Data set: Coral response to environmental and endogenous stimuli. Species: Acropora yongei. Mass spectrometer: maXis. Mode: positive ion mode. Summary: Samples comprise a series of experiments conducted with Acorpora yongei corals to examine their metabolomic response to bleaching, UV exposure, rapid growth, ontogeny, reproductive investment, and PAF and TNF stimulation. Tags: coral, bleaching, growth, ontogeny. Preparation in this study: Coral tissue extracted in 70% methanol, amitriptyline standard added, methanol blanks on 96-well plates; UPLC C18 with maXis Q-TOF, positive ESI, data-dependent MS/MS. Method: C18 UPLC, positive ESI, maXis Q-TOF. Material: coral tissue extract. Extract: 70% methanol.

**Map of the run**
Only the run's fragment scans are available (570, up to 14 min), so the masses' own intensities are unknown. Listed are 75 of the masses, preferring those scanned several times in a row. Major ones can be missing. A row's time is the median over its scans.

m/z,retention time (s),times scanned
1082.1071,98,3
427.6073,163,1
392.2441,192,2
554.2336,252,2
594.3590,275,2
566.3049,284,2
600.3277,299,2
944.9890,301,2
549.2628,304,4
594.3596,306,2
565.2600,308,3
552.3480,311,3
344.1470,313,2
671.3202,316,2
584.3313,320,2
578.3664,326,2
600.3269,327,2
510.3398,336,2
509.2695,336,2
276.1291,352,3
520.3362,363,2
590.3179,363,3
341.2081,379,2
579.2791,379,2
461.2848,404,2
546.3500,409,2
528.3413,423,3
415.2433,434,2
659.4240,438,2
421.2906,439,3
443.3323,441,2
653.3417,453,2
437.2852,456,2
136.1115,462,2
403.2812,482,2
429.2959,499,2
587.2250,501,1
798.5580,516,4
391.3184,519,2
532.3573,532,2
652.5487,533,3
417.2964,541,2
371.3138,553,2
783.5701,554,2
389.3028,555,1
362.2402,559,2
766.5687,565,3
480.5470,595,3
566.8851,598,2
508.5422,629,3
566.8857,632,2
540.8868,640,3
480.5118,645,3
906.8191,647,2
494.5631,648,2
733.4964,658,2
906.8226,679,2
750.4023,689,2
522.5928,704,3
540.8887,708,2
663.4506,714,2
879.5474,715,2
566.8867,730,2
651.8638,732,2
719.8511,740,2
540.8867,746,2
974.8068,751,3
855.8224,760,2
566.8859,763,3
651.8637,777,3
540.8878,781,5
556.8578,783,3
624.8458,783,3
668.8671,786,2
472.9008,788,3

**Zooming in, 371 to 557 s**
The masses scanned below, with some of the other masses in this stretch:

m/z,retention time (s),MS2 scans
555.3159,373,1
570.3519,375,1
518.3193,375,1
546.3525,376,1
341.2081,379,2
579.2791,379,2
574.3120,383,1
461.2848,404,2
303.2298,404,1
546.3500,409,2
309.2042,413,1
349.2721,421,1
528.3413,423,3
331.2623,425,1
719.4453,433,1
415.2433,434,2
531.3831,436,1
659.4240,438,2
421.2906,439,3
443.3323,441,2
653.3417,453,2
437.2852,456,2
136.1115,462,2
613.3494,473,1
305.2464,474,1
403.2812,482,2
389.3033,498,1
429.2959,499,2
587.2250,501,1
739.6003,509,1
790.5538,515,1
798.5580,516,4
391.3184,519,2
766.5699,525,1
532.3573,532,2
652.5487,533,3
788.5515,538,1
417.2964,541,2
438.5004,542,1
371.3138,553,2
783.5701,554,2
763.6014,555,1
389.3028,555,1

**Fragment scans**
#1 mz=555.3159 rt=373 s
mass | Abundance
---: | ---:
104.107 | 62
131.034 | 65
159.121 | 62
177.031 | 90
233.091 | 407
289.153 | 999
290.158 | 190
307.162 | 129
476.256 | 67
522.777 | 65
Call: Tentative composition C24H54NaO8P2+. This scan alone may not settle the call. Estimated probability 0.77.
Annotated peaks: 307.162: C12H29NaO5P+; 233.091: C8H19NaO4P+; 131.034: C5H7O4+

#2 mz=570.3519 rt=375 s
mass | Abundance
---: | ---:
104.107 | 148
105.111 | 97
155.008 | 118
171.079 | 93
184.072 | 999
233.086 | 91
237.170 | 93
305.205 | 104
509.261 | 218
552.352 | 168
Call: A weak lead: LPC 22:5, C30H52NO7P, [M+H]+. Estimated probability 0.57.
Annotated peaks: 184.072: C5H15NO4P+; 104.107: C5H14NO+

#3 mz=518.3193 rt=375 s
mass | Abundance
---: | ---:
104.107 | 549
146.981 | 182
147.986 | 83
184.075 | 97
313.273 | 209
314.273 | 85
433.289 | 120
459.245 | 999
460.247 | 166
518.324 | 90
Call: Probably LPC 16:0, C24H50NO7P, as [M+Na]+. Estimated probability 0.89.
Annotated peaks: 518.324: C24H50NNaO7P+ precursor; 459.245: C21H41NaO7P+ (loss of C3H9N); 313.273: C19H37O3+; 146.981: C2H5NaO4P+; 104.107: C5H14NO+

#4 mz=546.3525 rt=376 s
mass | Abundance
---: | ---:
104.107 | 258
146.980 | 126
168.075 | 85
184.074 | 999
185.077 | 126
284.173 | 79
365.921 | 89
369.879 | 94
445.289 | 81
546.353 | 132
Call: Tentative composition C28H53NO7P+. Estimated probability 0.81.
Annotated peaks: 546.353: C28H53NO7P+ precursor; 445.289: C27H42O3P+; 104.107: C5H14NO+

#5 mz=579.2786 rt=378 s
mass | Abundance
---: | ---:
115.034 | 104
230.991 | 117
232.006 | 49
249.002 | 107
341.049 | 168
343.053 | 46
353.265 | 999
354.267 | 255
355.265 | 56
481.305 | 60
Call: Probably SQMG 16:0, C25H48O11S, as [M+Na]+. Estimated probability 0.71.
Annotated peaks: 481.305: C23H45O10+ (loss of C2H3NaOS); 341.049: C9H18NaO10S+

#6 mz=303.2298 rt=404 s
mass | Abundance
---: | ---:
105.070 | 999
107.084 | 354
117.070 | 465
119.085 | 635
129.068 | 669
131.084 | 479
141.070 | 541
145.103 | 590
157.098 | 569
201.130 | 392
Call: The ion is C20H31O2+. Estimated probability 0.93.
Annotated peaks: 141.070: C11H9+; 131.084: C10H11+ (loss of C10H20O2); 129.068: C10H9+ (loss of C10H22O2); 119.085: C9H11+ (loss of C11H20O2); 117.070: C9H9+ (loss of C11H22O2); 107.084: C8H11+ (loss of C12H20O2); 105.070: C8H9+ (loss of C12H22O2)
Ranked candidates for C20H30O2 [M+H]+: Oxendolone, CCC1CC2C3CCC4=CC(=O)CCC4C3CCC2(C)C1O: 0.06; Norethandrolone, CCC1(O)CCC2C3CCC4=CC(=O)CCC4C3CCC21C: 0.04; CC1CCC2C3CCC4CC(=O)C=CC4(C)C3C(O)CC12C: 0.03; none of these: 0.87

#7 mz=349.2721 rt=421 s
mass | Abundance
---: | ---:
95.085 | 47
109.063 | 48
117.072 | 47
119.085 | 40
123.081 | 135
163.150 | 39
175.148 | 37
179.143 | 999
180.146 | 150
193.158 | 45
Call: Likely formula C22H36O3 ([M+H]+, ion C22H37O3+). Estimated probability 0.91.
Annotated peaks: 193.158: C13H21O+ (loss of C9H16O2); 179.143: C12H19O+ (loss of C10H18O2); 123.081: C8H11O+; 109.063: C7H9O+; 95.085: C7H11+
Ranked candidates for C22H36O3 [M+H]+: 12,15-Epoxy-13,14-dimethyleicosa-10,12,14-trienoic acid, CCCCCc1oc(C=CCCCCCCCCC(=O)O)c(C)c1C: 0.50; 10-(4-octylfuran-3-yl)dec-8-enoic acid, CCCCCCCCc1cocc1CC=CCCCCCCC(=O)O: 0.04; none of these: 0.46

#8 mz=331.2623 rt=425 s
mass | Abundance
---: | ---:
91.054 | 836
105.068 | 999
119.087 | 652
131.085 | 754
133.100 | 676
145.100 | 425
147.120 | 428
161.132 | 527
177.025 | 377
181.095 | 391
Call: The ion is C22H35O2+. Estimated probability 0.95.
Annotated peaks: 161.132: C12H17+ (loss of C10H18O2); 145.100: C11H13+ (loss of C11H22O2); 133.100: C10H13+ (loss of C12H22O2); 131.085: C10H11+; 119.087: C9H11+; 105.068: C8H9+; 91.054: C7H7+

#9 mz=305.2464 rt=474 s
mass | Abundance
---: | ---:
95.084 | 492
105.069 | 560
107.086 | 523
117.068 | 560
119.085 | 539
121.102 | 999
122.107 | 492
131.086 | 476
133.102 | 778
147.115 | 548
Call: The ion is C20H33O2+. Estimated probability 0.98.
Annotated peaks: 133.102: C10H13+ (loss of C10H20O2); 131.086: C10H11+ (loss of C10H22O2); 121.102: C9H13+ (loss of C11H20O2); 119.085: C9H11+ (loss of C11H22O2); 117.068: C9H9+ (loss of C11H24O2); 107.086: C8H11+ (loss of C12H22O2); 105.069: C8H9+; 95.084: C7H11+

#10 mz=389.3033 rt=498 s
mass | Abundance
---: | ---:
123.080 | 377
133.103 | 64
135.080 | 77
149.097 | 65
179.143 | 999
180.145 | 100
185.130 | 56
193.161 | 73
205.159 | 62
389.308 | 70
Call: The ion is C25H41O3+. Estimated probability 0.94.
Annotated peaks: 389.308: C25H41O3+ precursor; 205.159: C14H21O+ (loss of C11H20O2); 179.143: C12H19O+; 149.097: C10H13O+; 135.080: C9H11O+; 133.103: C10H13+; 123.080: C8H11O+

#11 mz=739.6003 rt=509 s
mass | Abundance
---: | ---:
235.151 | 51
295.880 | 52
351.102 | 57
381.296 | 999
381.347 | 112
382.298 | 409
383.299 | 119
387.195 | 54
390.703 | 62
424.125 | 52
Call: Tentative composition C42H84NaO8+. This scan alone may not settle the call. Estimated probability 0.82.
Annotated peaks: 235.151: C18H19+

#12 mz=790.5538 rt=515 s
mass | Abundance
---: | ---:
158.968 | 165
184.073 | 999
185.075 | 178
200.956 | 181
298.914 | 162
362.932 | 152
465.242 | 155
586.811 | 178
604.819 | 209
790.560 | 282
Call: Tentative composition C42H81NO10P+. This scan alone may not settle the call.

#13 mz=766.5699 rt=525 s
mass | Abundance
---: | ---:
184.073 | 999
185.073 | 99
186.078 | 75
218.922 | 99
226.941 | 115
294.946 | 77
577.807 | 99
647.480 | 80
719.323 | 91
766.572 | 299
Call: The ion is C44H81NO7P+. Estimated probability 0.91.
Annotated peaks: 766.572: C44H81NO7P+ precursor; 647.480: C39H68O5P+ (loss of C5H13NO2); 184.073: C5H15NO4P+

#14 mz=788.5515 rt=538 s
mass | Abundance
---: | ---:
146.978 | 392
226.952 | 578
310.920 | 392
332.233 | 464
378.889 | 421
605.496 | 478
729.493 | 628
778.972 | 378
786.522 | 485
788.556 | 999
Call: Tentative composition C44H80NNaO7P+. This ion alone may not settle the call. Much of the strong signal is not assigned to this ion.

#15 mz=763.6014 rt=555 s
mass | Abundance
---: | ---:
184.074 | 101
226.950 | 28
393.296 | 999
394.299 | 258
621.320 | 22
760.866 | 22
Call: The ion is C44H84NaO8+. Estimated probability 0.99.

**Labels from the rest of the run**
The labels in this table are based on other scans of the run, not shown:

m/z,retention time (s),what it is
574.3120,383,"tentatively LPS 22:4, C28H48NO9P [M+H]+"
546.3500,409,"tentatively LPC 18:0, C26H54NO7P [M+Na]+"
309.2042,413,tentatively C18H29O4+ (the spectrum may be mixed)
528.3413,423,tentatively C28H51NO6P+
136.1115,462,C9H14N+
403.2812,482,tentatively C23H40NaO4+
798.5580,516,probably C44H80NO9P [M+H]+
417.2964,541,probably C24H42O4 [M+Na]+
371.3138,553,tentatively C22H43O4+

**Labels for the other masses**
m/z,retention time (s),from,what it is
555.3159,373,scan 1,tentatively C24H54NaO8P2+
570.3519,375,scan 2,"tentatively LPC 22:5, C30H52NO7P [M+H]+"
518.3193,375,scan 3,"likely LPC 16:0, C24H50NO7P [M+Na]+"
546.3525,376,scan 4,tentatively C28H53NO7P+
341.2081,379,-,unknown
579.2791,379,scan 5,"likely SQMG 16:0, C25H48O11S [M+Na]+"
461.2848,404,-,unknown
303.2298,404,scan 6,C20H31O2+
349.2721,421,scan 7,probably C22H36O3 [M+H]+
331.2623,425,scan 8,C22H35O2+
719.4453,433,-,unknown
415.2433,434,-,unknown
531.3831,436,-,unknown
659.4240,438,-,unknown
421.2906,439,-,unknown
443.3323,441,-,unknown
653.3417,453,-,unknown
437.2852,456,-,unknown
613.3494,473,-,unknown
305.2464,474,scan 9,C20H33O2+
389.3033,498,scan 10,C25H41O3+
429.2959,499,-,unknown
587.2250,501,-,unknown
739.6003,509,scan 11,tentatively C42H84NaO8+
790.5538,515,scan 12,tentatively C42H81NO10P+
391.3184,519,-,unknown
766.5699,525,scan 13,C44H81NO7P+
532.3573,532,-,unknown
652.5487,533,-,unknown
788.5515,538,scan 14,tentatively C44H80NNaO7P+ (the spectrum may be mixed)
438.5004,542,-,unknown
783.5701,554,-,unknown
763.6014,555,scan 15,C44H84NaO8+
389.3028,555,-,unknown